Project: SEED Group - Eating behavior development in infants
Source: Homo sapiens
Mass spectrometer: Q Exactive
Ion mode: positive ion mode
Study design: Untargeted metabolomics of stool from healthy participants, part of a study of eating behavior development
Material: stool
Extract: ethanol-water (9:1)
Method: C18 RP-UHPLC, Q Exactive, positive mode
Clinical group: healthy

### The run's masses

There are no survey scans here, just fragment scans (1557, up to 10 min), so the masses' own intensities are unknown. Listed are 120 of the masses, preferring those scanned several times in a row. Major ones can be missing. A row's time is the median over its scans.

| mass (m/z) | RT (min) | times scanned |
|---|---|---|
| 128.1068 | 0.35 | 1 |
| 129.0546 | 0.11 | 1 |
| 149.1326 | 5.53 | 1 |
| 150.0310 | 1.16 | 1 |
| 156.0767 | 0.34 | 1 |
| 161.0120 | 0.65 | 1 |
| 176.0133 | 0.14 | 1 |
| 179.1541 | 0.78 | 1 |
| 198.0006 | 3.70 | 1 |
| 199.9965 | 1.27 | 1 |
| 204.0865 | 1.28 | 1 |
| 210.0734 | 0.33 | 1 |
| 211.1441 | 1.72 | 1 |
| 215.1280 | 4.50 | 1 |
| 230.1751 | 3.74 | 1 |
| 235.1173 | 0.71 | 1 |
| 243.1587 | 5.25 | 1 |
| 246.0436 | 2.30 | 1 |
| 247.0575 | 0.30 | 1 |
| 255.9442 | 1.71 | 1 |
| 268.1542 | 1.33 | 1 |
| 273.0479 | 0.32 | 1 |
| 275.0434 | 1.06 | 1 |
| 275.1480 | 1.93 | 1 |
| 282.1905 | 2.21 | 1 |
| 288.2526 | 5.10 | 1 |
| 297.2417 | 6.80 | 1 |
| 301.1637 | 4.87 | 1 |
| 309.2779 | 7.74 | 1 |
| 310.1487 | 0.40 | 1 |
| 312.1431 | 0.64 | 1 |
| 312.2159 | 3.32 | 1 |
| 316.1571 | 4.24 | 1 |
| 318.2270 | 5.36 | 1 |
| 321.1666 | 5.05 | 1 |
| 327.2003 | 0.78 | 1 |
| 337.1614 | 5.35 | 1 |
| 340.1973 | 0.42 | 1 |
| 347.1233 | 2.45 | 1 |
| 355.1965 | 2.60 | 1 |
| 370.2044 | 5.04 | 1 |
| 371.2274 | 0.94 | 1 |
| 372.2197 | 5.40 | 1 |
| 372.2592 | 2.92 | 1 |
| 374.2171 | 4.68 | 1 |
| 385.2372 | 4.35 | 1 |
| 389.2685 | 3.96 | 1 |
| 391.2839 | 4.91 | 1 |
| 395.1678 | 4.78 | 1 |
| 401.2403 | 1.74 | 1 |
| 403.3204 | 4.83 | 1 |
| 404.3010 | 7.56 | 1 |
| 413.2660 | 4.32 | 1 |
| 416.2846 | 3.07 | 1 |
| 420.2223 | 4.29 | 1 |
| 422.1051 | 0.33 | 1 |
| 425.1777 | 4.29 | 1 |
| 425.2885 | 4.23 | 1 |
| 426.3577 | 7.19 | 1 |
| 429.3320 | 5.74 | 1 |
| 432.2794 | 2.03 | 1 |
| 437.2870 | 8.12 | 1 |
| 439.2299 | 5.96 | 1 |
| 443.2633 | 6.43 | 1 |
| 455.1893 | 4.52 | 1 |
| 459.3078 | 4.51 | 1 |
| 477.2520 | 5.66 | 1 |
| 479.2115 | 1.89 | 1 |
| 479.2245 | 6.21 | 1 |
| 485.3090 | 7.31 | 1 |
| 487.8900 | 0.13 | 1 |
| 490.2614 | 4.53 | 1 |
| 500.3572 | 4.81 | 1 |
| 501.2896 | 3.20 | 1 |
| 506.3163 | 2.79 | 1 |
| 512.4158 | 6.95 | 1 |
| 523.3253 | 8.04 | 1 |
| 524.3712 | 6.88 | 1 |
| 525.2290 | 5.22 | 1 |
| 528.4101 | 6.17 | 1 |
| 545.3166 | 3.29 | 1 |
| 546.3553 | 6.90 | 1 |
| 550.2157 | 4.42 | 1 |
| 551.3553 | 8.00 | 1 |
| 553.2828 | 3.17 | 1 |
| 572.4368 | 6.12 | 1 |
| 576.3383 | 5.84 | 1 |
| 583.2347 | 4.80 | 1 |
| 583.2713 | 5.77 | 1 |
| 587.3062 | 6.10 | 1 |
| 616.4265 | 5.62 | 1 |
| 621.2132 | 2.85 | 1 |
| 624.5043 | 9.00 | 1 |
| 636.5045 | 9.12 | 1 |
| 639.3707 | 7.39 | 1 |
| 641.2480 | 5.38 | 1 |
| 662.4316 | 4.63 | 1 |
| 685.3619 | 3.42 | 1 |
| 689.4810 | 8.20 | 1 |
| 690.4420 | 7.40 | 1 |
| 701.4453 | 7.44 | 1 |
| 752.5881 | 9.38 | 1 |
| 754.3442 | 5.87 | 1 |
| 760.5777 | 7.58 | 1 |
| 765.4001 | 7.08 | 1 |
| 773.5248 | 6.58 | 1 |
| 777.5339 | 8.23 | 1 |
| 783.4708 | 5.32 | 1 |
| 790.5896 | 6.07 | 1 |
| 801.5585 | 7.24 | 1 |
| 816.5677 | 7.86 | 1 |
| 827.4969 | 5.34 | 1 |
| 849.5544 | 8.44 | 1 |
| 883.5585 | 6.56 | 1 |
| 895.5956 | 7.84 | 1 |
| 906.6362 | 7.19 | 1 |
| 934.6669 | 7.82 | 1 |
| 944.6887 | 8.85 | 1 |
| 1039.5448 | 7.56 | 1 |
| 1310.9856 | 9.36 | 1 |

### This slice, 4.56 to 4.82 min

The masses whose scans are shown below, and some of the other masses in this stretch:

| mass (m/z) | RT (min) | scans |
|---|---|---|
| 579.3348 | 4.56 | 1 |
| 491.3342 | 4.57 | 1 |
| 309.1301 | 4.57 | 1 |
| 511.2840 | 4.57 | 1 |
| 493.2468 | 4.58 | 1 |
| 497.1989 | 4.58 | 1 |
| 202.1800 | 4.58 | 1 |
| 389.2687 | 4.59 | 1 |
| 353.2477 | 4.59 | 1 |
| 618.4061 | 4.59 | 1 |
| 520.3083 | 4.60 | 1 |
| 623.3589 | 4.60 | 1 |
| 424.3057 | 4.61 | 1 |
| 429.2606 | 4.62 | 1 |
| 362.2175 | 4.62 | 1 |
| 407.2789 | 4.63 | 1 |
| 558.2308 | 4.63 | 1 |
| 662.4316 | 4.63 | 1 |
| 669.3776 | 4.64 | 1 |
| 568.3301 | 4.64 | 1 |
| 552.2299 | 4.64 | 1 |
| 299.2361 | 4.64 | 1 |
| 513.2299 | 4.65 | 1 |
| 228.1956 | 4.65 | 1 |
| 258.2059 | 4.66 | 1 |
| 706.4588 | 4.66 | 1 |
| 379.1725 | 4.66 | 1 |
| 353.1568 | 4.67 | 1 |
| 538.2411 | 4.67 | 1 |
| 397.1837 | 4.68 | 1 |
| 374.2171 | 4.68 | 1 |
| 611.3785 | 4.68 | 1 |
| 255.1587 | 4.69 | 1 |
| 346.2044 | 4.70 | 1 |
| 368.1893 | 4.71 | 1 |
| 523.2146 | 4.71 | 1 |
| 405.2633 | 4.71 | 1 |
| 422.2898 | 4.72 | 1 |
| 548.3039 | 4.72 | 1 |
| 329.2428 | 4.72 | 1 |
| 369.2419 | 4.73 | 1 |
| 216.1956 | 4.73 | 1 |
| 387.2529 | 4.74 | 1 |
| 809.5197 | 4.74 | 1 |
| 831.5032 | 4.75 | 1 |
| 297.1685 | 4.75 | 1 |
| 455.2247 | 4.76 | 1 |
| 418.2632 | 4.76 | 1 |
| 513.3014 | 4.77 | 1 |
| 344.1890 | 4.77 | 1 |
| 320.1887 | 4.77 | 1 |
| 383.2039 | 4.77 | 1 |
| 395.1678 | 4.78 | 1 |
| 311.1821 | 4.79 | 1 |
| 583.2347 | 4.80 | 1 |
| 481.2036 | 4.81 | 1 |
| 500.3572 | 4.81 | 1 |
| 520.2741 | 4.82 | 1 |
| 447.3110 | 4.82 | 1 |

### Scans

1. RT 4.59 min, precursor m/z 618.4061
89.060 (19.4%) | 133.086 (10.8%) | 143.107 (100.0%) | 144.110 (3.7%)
Likely CCCCCC(=O)OCCOCCOCCOCCOCCOCCOCCOCCOCCOCCOCCO (C28H56O13, [M+NH4]+).
Annotated peaks:
  m/z 143.107 C8H15O2+ (piece *CCOC(=O)CCCCC)
  m/z 89.060 C4H9O2+ (piece *CCOCCO)
Chance of each structure for C28H56O13 [M+NH4]+:
  CCCCCC(=O)OCCOCCOCCOCCOCCOCCOCCOCCOCCOCCOCCO, p=0.72
  CCC(C)(C)C(=O)OCCOCCOCCOCCOCCOCCOCCOCCOCCOCCOCCO, p=0.03
  something else, p=0.25

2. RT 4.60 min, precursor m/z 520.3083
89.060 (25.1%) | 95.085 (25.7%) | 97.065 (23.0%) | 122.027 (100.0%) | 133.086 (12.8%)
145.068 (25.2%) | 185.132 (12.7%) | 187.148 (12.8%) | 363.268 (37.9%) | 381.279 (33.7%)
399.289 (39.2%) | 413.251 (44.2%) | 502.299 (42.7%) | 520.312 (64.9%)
Tentative composition C29H46NO5S+.
Annotated peaks:
  m/z 520.312 C29H46NO5S+ precursor
  m/z 502.299 C29H44NO4S+
  m/z 413.251 C26H37O2S+
  m/z 399.289 C26H39O3+
  m/z 381.279 C26H37O2+
  m/z 363.268 C26H35O+
  m/z 187.148 C14H19+
  m/z 185.132 C14H17+
  m/z 145.068 C7H13OS+
  m/z 122.027 C3H8NO2S+
  m/z 97.065 C6H9O+
  m/z 95.085 C7H11+

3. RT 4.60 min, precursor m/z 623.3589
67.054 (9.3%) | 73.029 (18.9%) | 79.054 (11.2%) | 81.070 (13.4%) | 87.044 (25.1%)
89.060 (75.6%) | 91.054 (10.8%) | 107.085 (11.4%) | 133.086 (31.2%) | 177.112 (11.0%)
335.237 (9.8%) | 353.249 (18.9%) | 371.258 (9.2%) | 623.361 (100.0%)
Tentative composition C28H56NaO13+. This ion alone may not settle the call.
Annotated peaks:
  m/z 623.361 C28H56NaO13+ precursor
  m/z 335.237 C24H31O+
  m/z 177.112 C8H17O4+
  m/z 107.085 C8H11+
  m/z 91.054 C7H7+
  m/z 89.060 C4H9O2+
  m/z 87.044 C4H7O2+
  m/z 81.070 C6H9+
  m/z 79.054 C6H7+
  m/z 73.029 C3H5O2+
  m/z 67.054 C5H7+

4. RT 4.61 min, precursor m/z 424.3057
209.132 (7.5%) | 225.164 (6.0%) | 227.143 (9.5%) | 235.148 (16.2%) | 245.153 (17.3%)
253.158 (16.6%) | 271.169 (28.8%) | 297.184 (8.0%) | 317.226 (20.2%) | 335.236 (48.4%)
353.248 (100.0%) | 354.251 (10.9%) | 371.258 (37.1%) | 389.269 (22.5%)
Tentatively 7-Ketodeoxycholic acid, CC(CCC(=O)O)C1CCC2C3C(=O)CC4CC(O)CCC4(C)C3CC(O)C12C (C24H38O5, [M+NH4]+).
Annotated peaks:
  m/z 389.269 C24H37O4+
  m/z 371.258 C24H35O3+
  m/z 353.248 C24H33O2+
  m/z 335.236 C24H31O+
  m/z 227.143 C16H19O+
  m/z 225.164 C17H21+
  m/z 209.132 C16H17+
Chance of each structure for C24H38O5 [M+NH4]+:
  7-Ketodeoxycholic acid, CC(CCC(=O)O)C1CCC2C3C(=O)CC4CC(O)CCC4(C)C3CC(O)C12C, p=0.67
  something else, p=0.33

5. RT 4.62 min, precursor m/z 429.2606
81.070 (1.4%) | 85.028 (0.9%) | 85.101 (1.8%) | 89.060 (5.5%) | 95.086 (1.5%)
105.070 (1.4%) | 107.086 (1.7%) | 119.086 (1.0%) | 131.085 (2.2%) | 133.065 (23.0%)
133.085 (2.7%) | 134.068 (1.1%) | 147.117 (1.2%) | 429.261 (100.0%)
Comes out with scan 4, and together they fit one molecule, C24H38O5, as [M+NH4]+ there and [M+Na]+ here. That would make the ion C24H38NaO5+.
Annotated peaks:
  m/z 429.261 C24H38NaO5+ precursor
  m/z 147.117 C11H15+
  m/z 133.065 C9H9O+
  m/z 131.085 C10H11+
  m/z 119.086 C9H11+
  m/z 107.086 C8H11+
  m/z 105.070 C8H9+
  m/z 95.086 C7H11+
  m/z 85.101 C6H13+
  m/z 81.070 C6H9+

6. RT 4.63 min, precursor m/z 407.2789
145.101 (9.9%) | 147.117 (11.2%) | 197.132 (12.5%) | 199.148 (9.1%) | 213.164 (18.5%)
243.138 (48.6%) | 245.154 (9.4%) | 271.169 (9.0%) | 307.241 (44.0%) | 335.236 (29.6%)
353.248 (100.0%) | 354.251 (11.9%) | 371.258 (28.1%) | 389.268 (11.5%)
Comes out with scan 4, and the two masses fit one molecule, C24H38O5, as [M+NH4]+ there and [M+H]+ here. From this scan alone: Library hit: 3-alpha-7-beta-12-keto; C24H38O5; [M+H]+; CC(CCC(=O)O)C1CCC2C3C(O)CC4CC(O)CCC4(C)C3CC(=O)C12C.
Annotated peaks:
  m/z 389.268 C24H37O4+
  m/z 371.258 C24H35O3+
  m/z 353.248 C24H33O2+
  m/z 335.236 C24H31O+
  m/z 307.241 C23H31+
  m/z 245.154 C16H21O2+
  m/z 213.164 C16H21+
  m/z 199.148 C15H19+
  m/z 197.132 C15H17+
  m/z 147.117 C11H15+
  m/z 145.101 C11H13+

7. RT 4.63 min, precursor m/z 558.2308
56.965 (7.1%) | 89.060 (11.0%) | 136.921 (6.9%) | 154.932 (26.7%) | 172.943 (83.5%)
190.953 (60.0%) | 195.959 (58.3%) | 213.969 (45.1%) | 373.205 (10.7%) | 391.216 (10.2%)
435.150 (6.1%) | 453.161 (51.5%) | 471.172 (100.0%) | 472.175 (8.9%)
Small ions: 89.060 C4H9O2+. Formula: undetermined. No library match.

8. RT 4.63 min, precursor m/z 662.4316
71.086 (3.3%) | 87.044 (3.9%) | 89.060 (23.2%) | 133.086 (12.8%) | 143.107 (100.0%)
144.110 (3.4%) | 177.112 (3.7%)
Likely CCCCCC(=O)OCCOCCOCCOCCOCCOCCOCCOCCOCCOCCOCCOCCO (C30H60O14, [M+NH4]+).
Annotated peaks:
  m/z 143.107 C8H15O2+ (piece *CCOC(=O)CCCCC)
  m/z 89.060 C4H9O2+ (piece *CCOCCO)
Chance of each structure for C30H60O14 [M+NH4]+:
  CCCCCC(=O)OCCOCCOCCOCCOCCOCCOCCOCCOCCOCCOCCOCCO, p=0.74
  something else, p=0.26

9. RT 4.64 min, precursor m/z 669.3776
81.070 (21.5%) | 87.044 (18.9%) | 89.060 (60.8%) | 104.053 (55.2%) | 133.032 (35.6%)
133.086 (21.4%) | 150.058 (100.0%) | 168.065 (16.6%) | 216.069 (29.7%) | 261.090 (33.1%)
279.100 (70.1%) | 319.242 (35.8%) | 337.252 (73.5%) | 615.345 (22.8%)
C34H57N2O9S+; most likely C34H56N2O9S as [M+H]+. No structure assigned.
Annotated peaks:
  m/z 615.345 C34H51N2O6S+
  m/z 216.069 C9H14NO3S+
  m/z 168.065 C8H10NO3+
  m/z 150.058 C5H12NO2S+
  m/z 133.032 C5H9O2S+
  m/z 104.053 C4H10NS+
  m/z 87.044 C4H7O2+
  m/z 81.070 C6H9+
Chance of each structure for C34H56N2O9S [M+H]+:
  CSCCC(NC(=O)CCC(NC(=O)CCC(C)C1CCC2C3C(O)CC4CC(O)CCC4(C)C3CC(O)C12C)C(=O)O)C(=O)O (in silico), p=0.20
  something else, p=0.80

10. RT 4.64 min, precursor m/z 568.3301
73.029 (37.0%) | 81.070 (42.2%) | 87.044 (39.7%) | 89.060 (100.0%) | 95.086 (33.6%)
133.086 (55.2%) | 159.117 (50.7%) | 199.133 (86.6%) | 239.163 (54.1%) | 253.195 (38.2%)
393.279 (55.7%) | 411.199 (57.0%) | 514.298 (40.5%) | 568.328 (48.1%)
The ion is C30H50NO7S+. A better scan would help confirm this.
Annotated peaks:
  m/z 568.328 C30H50NO7S+ precursor
  m/z 514.298 C30H44NO4S+
  m/z 393.279 C27H37O2+
  m/z 253.195 C19H25+
  m/z 239.163 C14H23O3+
  m/z 199.133 C11H19O3+
  m/z 159.117 C12H15+
  m/z 95.086 C7H11+
  m/z 87.044 C4H7O2+
  m/z 81.070 C6H9+
  m/z 73.029 C3H5O2+

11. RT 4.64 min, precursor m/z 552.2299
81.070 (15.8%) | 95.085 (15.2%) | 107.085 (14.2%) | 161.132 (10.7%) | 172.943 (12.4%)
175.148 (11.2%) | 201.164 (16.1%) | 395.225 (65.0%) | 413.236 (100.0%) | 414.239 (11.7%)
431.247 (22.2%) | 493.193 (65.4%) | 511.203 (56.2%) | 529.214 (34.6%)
Small ions: 161.132 C12H17+, 107.085 C8H11+, 95.085 C7H11+, 81.070 C6H9+. Formula: undetermined. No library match.

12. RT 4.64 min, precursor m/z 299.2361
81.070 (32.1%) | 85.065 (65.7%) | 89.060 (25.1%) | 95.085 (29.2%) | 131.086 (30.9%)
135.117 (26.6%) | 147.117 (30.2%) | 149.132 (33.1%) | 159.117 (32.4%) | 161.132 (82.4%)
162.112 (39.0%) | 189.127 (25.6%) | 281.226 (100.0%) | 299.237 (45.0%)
Tentative composition C21H31O+.
Annotated peaks:
  m/z 299.237 C21H31O+ precursor
  m/z 281.226 C21H29+
  m/z 189.127 C13H17O+
  m/z 161.132 C12H17+
  m/z 159.117 C12H15+
  m/z 149.132 C11H17+
  m/z 147.117 C11H15+
  m/z 135.117 C10H15+
  m/z 131.086 C10H11+
  m/z 95.085 C7H11+
  m/z 85.065 C5H9O+
  m/z 81.070 C6H9+
Chance of each structure:
  5beta-pregnan-3,20-dione, CC(=O)C1CCC2C3CCC4CC(=O)CCC4(C)C3CCC12C as [M+H-H2O]+, p=0.25
  CC(=O)C1CCC2C3C=CC4=CCCCC4(C)C3CCC12C as [M+H]+, p=0.13
  C=C1CCCCC1=CC=C1CCCC2(C)C(C(C)=O)CCC12 as [M+H]+, p=0.08
  something else, p=0.54

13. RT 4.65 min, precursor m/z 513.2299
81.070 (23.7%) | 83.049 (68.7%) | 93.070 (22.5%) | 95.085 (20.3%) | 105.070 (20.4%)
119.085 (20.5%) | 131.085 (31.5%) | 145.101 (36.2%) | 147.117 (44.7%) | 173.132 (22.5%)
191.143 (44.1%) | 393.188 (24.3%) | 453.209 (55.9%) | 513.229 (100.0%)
C23H38NaO11+; most likely C23H38O11 as [M+Na]+. No structure assigned. This ion alone may not settle the call.
Annotated peaks:
  m/z 513.229 C23H38NaO11+ precursor
  m/z 453.209 C21H34NaO9+
  m/z 393.188 C19H30NaO7+
  m/z 191.143 C13H19O+
  m/z 173.132 C13H17+
  m/z 147.117 C11H15+
  m/z 145.101 C11H13+
  m/z 131.085 C10H11+
  m/z 119.085 C9H11+
  m/z 105.070 C8H9+
  m/z 95.085 C7H11+
  m/z 93.070 C7H9+
  m/z 83.049 C5H7O+
  m/z 81.070 C6H9+

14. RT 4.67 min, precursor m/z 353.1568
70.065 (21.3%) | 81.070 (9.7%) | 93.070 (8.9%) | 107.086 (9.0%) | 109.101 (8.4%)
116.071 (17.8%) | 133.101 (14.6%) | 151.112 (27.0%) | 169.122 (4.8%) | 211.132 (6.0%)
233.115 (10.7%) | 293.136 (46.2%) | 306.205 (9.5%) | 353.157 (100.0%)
Losses from the precursor: C2H4O2 to 293.136. Small ions: 169.122 C10H17O2+, 151.112 C10H15O+, 116.071 C5H10NO2+, 109.101 C8H13+, 107.086 C8H11+, 93.070 C7H9+, 81.070 C6H9+, 70.065 C4H8N+. Often a marker: 70.065 (proline immonium); isomers are possible. Formula: undetermined. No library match.

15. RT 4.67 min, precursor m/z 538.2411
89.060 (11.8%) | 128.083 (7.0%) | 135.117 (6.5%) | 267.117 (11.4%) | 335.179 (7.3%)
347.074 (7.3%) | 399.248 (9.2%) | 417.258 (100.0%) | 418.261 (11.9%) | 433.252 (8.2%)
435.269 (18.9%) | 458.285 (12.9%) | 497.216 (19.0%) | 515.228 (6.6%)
Losses from the precursor: SO3 to 458.285. Small ions: 135.117 C10H15+, 89.060 C4H9O2+. Formula: undetermined. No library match.

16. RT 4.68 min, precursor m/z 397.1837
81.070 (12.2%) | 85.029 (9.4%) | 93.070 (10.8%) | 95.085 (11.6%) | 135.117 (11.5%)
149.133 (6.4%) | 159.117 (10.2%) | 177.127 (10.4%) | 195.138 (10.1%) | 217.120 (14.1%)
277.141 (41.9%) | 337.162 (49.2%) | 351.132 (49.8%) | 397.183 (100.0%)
C18H30NaO8+; most likely C18H30O8 as [M+Na]+. No structure assigned. Likely class: Carboxylic acids and derivatives.
Annotated peaks:
  m/z 397.183 C18H30NaO8+ precursor
  m/z 337.162 C16H26NaO6+
  m/z 277.141 C14H22NaO4+
  m/z 217.120 C12H18NaO2+
  m/z 195.138 C12H19O2+
  m/z 177.127 C12H17O+
  m/z 159.117 C12H15+
  m/z 149.133 C11H17+
  m/z 135.117 C10H15+
  m/z 95.085 C7H11+
  m/z 93.070 C7H9+
  m/z 85.029 C4H5O2+
  m/z 81.070 C6H9+

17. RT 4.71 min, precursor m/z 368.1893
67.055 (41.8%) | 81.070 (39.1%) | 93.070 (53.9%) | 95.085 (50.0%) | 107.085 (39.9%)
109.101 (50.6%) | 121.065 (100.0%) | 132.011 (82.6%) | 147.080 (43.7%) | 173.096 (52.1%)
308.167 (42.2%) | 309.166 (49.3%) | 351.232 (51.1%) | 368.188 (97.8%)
C19H30NO4S+; most likely C19H29NO4S as [M+H]+. No structure assigned.
Annotated peaks:
  m/z 368.188 C19H30NO4S+ precursor
  m/z 308.167 C17H26NO2S+
  m/z 173.096 C12H13O+
  m/z 147.080 C10H11O+
  m/z 132.011 C4H6NO2S+
  m/z 121.065 C8H9O+
  m/z 109.101 C8H13+
  m/z 107.085 C8H11+
  m/z 95.085 C7H11+
  m/z 93.070 C7H9+
  m/z 81.070 C6H9+
  m/z 67.055 C5H7+

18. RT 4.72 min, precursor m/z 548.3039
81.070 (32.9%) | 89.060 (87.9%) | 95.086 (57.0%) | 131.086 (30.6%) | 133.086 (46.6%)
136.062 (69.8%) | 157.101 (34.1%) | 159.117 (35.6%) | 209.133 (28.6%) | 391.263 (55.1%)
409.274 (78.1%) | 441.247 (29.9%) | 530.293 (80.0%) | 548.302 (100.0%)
The ion is C30H46NO6S+.
Annotated peaks:
  m/z 548.302 C30H46NO6S+ precursor
  m/z 530.293 C30H44NO5S+
  m/z 441.247 C27H37O3S+
  m/z 409.274 C27H37O3+
  m/z 391.263 C27H35O2+
  m/z 209.133 C16H17+
  m/z 159.117 C12H15+
  m/z 157.101 C12H13+
  m/z 131.086 C10H11+
  m/z 95.086 C7H11+
  m/z 81.070 C6H9+

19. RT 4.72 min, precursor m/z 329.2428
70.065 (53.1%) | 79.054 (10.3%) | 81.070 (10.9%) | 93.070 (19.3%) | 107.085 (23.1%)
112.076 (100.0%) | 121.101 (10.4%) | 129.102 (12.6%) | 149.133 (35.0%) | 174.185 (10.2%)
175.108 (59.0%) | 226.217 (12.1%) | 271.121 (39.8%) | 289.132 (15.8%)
C17H33N2O4+; most likely C17H32N2O4 as [M+H]+. No structure assigned.
Annotated peaks:
  m/z 226.217 C14H28NO+
  m/z 175.108 C7H15N2O3+
  m/z 174.185 C10H24NO+
  m/z 149.133 C11H17+
  m/z 129.102 C6H13N2O+
  m/z 121.101 C9H13+
  m/z 112.076 C6H10NO+
  m/z 107.085 C8H11+
  m/z 93.070 C7H9+
  m/z 81.070 C6H9+
  m/z 79.054 C6H7+
  m/z 70.065 C4H8N+
Chance of each structure for C17H32N2O4 [M+H]+:
  CCCCCCCCCC(=O)NC(CCCNC(C)=O)C(=O)O (in silico), p=0.05
  CCCCCCCCCC(=O)NCCCC(NC(C)=O)C(=O)O (in silico), p=0.05
  something else, p=0.90

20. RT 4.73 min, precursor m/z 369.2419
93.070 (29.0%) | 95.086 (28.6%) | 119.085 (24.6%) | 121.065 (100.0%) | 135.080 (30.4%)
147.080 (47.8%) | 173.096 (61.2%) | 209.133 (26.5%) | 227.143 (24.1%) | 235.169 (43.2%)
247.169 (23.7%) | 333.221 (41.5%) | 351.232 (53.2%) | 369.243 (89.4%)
Tentative composition C24H33O3+. Likely class: Steroids and steroid derivatives.
Annotated peaks:
  m/z 369.243 C24H33O3+ precursor
  m/z 351.232 C24H31O2+
  m/z 333.221 C24H29O+
  m/z 247.169 C16H23O2+
  m/z 235.169 C15H23O2+
  m/z 227.143 C16H19O+
  m/z 209.133 C16H17+
  m/z 173.096 C12H13O+
  m/z 147.080 C10H11O+
  m/z 135.080 C9H11O+
  m/z 121.065 C8H9O+
  m/z 119.085 C9H11+
  m/z 95.086 C7H11+
  m/z 93.070 C7H9+

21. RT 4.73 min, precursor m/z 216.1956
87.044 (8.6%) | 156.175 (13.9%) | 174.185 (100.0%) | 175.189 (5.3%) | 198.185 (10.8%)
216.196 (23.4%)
The ion is C12H26NO2+. Likely class: Carboxylic acids and derivatives.
Annotated peaks:
  m/z 216.196 C12H26NO2+ precursor
  m/z 198.185 C12H24NO+
  m/z 174.185 C10H24NO+
  m/z 156.175 C10H22N+
  m/z 87.044 C4H7O2+

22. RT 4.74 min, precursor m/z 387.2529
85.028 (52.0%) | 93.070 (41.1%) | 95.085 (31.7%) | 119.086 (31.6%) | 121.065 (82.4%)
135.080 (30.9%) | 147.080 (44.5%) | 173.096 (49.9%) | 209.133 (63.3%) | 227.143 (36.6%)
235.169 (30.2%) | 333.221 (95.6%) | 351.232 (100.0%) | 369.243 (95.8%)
C24H35O4+; most likely C24H34O4 as [M+H]+. No structure assigned.
Annotated peaks:
  m/z 369.243 C24H33O3+
  m/z 351.232 C24H31O2+
  m/z 333.221 C24H29O+
  m/z 235.169 C15H23O2+
  m/z 227.143 C16H19O+
  m/z 209.133 C16H17+
  m/z 173.096 C12H13O+
  m/z 147.080 C10H11O+
  m/z 135.080 C9H11O+
  m/z 121.065 C8H9O+
  m/z 119.086 C9H11+
  m/z 95.085 C7H11+
  m/z 93.070 C7H9+
  m/z 85.028 C4H5O2+
Chance of each structure for C24H34O4 [M+H]+:
  12alpha-hydroxy-3-oxochola-4,6-dien-24-oate, CC(CCC(=O)O)C1CCC2C3C=CC4=CC(=O)CCC4(C)C3CC(O)C12C, p=0.17
  CC(CCC(=O)O)C1CCC2C3C(=O)C=C4C=C(O)CCC4(C)C3CCC12C, p=0.05
  something else, p=0.78

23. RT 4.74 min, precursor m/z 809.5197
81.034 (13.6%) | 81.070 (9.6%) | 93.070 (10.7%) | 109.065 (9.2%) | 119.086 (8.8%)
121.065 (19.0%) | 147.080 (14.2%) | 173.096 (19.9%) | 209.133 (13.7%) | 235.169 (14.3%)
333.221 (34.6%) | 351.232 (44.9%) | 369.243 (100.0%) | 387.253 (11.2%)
Tentative composition C48H73O10+.
Annotated peaks:
  m/z 387.253 C24H35O4+
  m/z 369.243 C24H33O3+
  m/z 351.232 C24H31O2+
  m/z 333.221 C24H29O+
  m/z 235.169 C15H23O2+
  m/z 209.133 C16H17+
  m/z 173.096 C12H13O+
  m/z 147.080 C10H11O+
  m/z 121.065 C8H9O+
  m/z 119.086 C9H11+
  m/z 109.065 C7H9O+
  m/z 93.070 C7H9+
  m/z 81.070 C6H9+
  m/z 81.034 C5H5O+

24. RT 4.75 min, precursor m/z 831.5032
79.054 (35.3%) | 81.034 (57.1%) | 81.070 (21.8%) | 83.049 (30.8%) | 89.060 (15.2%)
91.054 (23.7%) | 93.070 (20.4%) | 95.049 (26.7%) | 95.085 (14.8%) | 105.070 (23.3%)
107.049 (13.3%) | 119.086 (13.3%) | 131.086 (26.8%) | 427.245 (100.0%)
Tentative composition C48H72NaO10+. This ion alone may not settle the call.
Annotated peaks:
  m/z 427.245 C24H36NaO5+
  m/z 131.086 C10H11+
  m/z 119.086 C9H11+
  m/z 107.049 C7H7O+
  m/z 105.070 C8H9+
  m/z 95.085 C7H11+
  m/z 95.049 C6H7O+
  m/z 93.070 C7H9+
  m/z 91.054 C7H7+
  m/z 83.049 C5H7O+
  m/z 81.070 C6H9+
  m/z 81.034 C5H5O+
  m/z 79.054 C6H7+

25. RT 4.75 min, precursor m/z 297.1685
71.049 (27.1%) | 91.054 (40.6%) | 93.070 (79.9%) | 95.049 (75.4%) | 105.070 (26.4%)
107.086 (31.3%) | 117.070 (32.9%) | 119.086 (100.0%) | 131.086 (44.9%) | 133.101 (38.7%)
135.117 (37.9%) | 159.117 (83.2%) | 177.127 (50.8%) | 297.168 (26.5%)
Tentative composition C16H25O5+. The call may need more than this one scan.
Annotated peaks:
  m/z 297.168 C16H25O5+ precursor
  m/z 177.127 C12H17O+
  m/z 159.117 C12H15+
  m/z 135.117 C10H15+
  m/z 131.086 C10H11+
  m/z 119.086 C9H11+
  m/z 117.070 C9H9+
  m/z 107.086 C8H11+
  m/z 105.070 C8H9+
  m/z 95.049 C6H7O+
  m/z 93.070 C7H9+
  m/z 91.054 C7H7+
  m/z 71.049 C4H7O+

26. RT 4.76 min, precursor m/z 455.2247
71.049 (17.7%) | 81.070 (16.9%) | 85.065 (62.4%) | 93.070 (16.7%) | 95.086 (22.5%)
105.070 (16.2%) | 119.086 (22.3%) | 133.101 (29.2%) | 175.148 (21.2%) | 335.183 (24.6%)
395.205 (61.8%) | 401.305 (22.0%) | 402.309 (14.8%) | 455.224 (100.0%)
C21H36NaO9+; most likely C21H36O9 as [M+Na]+. No structure assigned.
Annotated peaks:
  m/z 455.224 C21H36NaO9+ precursor
  m/z 395.205 C19H32NaO7+
  m/z 335.183 C17H28NaO5+
  m/z 175.148 C13H19+
  m/z 119.086 C9H11+
  m/z 105.070 C8H9+
  m/z 95.086 C7H11+
  m/z 93.070 C7H9+
  m/z 85.065 C5H9O+
  m/z 81.070 C6H9+
  m/z 71.049 C4H7O+

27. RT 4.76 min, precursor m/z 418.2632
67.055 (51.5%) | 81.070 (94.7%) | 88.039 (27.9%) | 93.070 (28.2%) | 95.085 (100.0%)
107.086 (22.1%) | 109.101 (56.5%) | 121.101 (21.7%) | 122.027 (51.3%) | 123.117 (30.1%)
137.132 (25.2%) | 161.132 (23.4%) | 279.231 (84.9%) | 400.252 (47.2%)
C21H40NO5S+; most likely C21H39NO5S as [M+H]+. No structure assigned.
Annotated peaks:
  m/z 400.252 C21H38NO4S+
  m/z 279.231 C18H31O2+
  m/z 161.132 C12H17+
  m/z 137.132 C10H17+
  m/z 123.117 C9H15+
  m/z 122.027 C3H8NO2S+
  m/z 121.101 C9H13+
  m/z 109.101 C8H13+
  m/z 107.086 C8H11+
  m/z 95.085 C7H11+
  m/z 93.070 C7H9+
  m/z 88.039 C3H6NO2+
  m/z 81.070 C6H9+
  m/z 67.055 C5H7+
Chance of each structure for C21H39NO5S [M+H]+:
  CCCCCC(O)C(CC=CCCCCCCCC(=O)O)SCC(N)C(=O)O (in silico), p=0.12
  something else, p=0.88

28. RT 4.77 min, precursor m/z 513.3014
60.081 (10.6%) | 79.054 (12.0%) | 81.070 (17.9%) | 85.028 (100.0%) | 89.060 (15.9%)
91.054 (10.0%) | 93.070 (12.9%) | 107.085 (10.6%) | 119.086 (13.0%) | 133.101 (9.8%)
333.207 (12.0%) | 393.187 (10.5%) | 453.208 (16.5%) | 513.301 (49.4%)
Formula candidates: C22H45N2O11+, score 0.60. Assuming C22H45N2O11+: assigned ions: 333.207 C20H29O4+, 119.086 C9H11+, 107.085 C8H11+, 93.070 C7H9+, 91.054 C7H7+, 89.060 C4H9O2+, 85.028 C4H5O2+, 81.070 C6H9+, 79.054 C6H7+, 60.081 C3H10N+. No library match.

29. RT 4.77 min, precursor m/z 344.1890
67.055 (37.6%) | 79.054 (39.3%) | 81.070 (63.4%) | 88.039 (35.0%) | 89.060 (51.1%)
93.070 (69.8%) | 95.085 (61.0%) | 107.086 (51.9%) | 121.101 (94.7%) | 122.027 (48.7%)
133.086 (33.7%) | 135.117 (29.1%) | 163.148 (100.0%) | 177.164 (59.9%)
C17H30NO4S+; most likely C17H29NO4S as [M+H]+. No structure assigned.
Annotated peaks:
  m/z 177.164 C13H21+
  m/z 163.148 C12H19+
  m/z 135.117 C10H15+
  m/z 122.027 C3H8NO2S+
  m/z 121.101 C9H13+
  m/z 107.086 C8H11+
  m/z 95.085 C7H11+
  m/z 93.070 C7H9+
  m/z 88.039 C3H6NO2+
  m/z 81.070 C6H9+
  m/z 79.054 C6H7+
  m/z 67.055 C5H7+

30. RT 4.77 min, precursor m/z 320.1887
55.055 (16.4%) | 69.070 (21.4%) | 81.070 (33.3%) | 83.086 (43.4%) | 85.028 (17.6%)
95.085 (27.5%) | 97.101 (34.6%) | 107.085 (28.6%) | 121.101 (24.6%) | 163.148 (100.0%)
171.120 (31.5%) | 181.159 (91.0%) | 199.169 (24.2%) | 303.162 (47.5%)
The ion is C15H30NO4S+.
Annotated peaks:
  m/z 303.162 C15H27O4S+
  m/z 199.169 C12H23O2+
  m/z 181.159 C12H21O+
  m/z 171.120 C10H19S+
  m/z 163.148 C12H19+
  m/z 121.101 C9H13+
  m/z 107.085 C8H11+
  m/z 97.101 C7H13+
  m/z 95.085 C7H11+
  m/z 85.028 C4H5O2+
  m/z 83.086 C6H11+
  m/z 81.070 C6H9+
  m/z 69.070 C5H9+
  m/z 55.055 C4H7+

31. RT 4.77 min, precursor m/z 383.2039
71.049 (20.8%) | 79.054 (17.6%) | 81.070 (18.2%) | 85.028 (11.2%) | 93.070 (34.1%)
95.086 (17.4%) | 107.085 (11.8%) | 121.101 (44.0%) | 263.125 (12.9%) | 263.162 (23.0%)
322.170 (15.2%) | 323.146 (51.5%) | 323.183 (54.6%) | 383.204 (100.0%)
C18H32NaO7+; most likely C18H32O7 as [M+Na]+. No structure assigned.
Annotated peaks:
  m/z 383.204 C18H32NaO7+ precursor
  m/z 323.183 C16H28NaO5+
  m/z 323.146 C15H24NaO6+
  m/z 263.162 C14H24NaO3+
  m/z 263.125 C13H20NaO4+
  m/z 121.101 C9H13+
  m/z 107.085 C8H11+
  m/z 95.086 C7H11+
  m/z 93.070 C7H9+
  m/z 85.028 C4H5O2+
  m/z 81.070 C6H9+
  m/z 79.054 C6H7+
  m/z 71.049 C4H7O+

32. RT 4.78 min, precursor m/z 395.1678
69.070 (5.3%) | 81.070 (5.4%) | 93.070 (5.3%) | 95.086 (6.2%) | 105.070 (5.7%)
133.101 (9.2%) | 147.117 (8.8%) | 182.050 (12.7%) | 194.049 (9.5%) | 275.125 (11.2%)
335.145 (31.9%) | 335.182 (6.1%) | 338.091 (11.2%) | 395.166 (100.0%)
C18H28NaO8+; most likely C18H28O8 as [M+Na]+. No structure assigned.
Annotated peaks:
  m/z 395.166 C18H28NaO8+ precursor
  m/z 335.145 C16H24NaO6+
  m/z 275.125 C14H20NaO4+
  m/z 147.117 C11H15+
  m/z 105.070 C8H9+
  m/z 95.086 C7H11+
  m/z 93.070 C7H9+
  m/z 81.070 C6H9+
  m/z 69.070 C5H9+

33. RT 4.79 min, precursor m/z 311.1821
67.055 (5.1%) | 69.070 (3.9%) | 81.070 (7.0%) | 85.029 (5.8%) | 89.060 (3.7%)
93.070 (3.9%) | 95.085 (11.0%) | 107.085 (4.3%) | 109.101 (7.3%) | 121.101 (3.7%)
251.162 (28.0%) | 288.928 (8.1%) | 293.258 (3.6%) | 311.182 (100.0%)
C15H28NaO5+; most likely C15H28O5 as [M+Na]+. No structure assigned.
Annotated peaks:
  m/z 311.182 C15H28NaO5+ precursor
  m/z 251.162 C13H24NaO3+
  m/z 121.101 C9H13+
  m/z 109.101 C8H13+
  m/z 107.085 C8H11+
  m/z 95.085 C7H11+
  m/z 93.070 C7H9+
  m/z 89.060 C4H9O2+
  m/z 85.029 C4H5O2+
  m/z 81.070 C6H9+
  m/z 69.070 C5H9+
  m/z 67.055 C5H7+

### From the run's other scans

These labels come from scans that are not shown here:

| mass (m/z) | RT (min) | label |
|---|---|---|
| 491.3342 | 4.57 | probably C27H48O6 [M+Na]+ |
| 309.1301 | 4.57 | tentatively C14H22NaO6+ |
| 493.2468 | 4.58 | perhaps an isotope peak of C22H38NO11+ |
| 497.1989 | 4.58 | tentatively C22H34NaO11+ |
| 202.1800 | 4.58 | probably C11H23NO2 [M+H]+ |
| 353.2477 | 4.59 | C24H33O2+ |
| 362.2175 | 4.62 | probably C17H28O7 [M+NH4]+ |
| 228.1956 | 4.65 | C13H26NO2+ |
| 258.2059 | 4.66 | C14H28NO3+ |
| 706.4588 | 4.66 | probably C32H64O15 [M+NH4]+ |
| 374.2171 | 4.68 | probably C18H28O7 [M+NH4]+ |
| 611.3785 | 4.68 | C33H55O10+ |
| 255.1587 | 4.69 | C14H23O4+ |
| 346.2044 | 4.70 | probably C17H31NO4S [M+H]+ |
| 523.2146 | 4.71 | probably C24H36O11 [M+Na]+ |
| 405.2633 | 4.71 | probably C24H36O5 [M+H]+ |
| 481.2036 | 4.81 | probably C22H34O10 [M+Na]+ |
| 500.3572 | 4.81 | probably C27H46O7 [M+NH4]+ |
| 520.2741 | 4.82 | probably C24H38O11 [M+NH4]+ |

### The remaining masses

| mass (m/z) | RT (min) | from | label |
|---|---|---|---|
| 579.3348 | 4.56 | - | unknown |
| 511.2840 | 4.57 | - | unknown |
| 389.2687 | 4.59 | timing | probably [M+H-H2O]+ of the molecule that gives 407.2789 (putatively 3-alpha-7-beta-12-keto) |
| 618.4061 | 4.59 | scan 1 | likely CCCCCC(=O)OCCOCCOCCOCCOCCOCCOCCOCCOCCOCCOCCO, C28H56O13 [M+NH4]+, usually a lab contaminant |
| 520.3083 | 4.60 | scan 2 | tentatively C29H46NO5S+ |
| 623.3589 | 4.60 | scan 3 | tentatively C28H56NaO13+ |
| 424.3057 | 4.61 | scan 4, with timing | tentatively 7-Ketodeoxycholic acid, C24H38O5 [M+NH4]+, though it may just be [M+NH4]+ of the molecule that gives 407.2789 (putatively 3-alpha-7-beta-12-keto) |
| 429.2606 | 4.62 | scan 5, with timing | probably [M+Na]+ of the molecule that gives 407.2789 (putatively 3-alpha-7-beta-12-keto) |
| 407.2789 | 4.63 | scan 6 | putatively 3-alpha-7-beta-12-keto, C24H38O5 [M+H]+ |
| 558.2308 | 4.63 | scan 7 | unknown |
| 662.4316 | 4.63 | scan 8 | likely CCCCCC(=O)OCCOCCOCCOCCOCCOCCOCCOCCOCCOCCOCCOCCO, C30H60O14 [M+NH4]+, usually a lab contaminant |
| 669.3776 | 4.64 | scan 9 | probably C34H56N2O9S [M+H]+ |
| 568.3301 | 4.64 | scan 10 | probably C30H50NO7S+ |
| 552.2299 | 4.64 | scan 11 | unknown |
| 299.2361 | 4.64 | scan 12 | tentatively C21H31O+ |
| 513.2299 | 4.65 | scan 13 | probably C23H38O11 [M+Na]+ |
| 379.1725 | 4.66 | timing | probably [M+Na]+ of the molecule that gives 374.2171 (C18H28O7) |
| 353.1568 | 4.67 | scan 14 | unknown |
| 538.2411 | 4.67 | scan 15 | unknown |
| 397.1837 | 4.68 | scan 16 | probably C18H30O8 [M+Na]+ |
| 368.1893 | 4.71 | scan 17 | probably C19H29NO4S [M+H]+ |
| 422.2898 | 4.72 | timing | probably [M+NH4]+ of the molecule that gives 405.2633 (C24H36O5) |
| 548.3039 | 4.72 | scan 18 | C30H46NO6S+ |
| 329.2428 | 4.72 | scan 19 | probably C17H32N2O4 [M+H]+ |
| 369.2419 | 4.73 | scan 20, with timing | probably [M+H-2H2O]+ of the molecule that gives 405.2633 (C24H36O5) |
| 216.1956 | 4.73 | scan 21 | C12H26NO2+ |
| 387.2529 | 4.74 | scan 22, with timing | probably [M+H-H2O]+ of the molecule that gives 405.2633 (C24H36O5) |
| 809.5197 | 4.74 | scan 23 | tentatively C48H73O10+ |
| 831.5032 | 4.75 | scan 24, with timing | probably [2M+Na]+ of the molecule that gives 405.2633 (C24H36O5) |
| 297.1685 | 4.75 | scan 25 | tentatively C16H25O5+ |
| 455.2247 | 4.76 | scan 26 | probably C21H36O9 [M+Na]+ |
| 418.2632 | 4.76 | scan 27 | probably C21H39NO5S [M+H]+ |
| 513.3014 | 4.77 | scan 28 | unknown |
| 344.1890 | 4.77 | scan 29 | probably C17H29NO4S [M+H]+ |
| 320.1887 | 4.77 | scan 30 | C15H30NO4S+ |
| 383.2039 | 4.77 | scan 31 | probably C18H32O7 [M+Na]+ |
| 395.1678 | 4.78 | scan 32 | probably C18H28O8 [M+Na]+ |
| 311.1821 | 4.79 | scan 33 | probably C15H28O5 [M+Na]+ |
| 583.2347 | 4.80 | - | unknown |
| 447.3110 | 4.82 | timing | probably [M+H-2H2O]+ of the molecule that gives 500.3572 (C27H46O7) |

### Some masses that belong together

- At 4.63 min, 3 masses probably come from one molecule, putatively 3-alpha-7-beta-12-keto (C24H38O5): 407.2789 [M+H]+, 429.2606 [M+Na]+ and 389.2687 [M+H-H2O]+.
- At 4.68 min, 2 masses probably come from one molecule, C18H28O7: 374.2171 [M+NH4]+ and 379.1725 [M+Na]+.
- At 4.71 min, 5 masses probably come from one molecule, C24H36O5: 405.2633 [M+H]+, 422.2898 [M+NH4]+, 387.2529 [M+H-H2O]+, 369.2419 [M+H-2H2O]+ and 831.5032 [2M+Na]+.
- At 4.81 min, 2 masses probably come from one molecule, C27H46O7: 500.3572 [M+NH4]+ and 447.3110 [M+H-2H2O]+.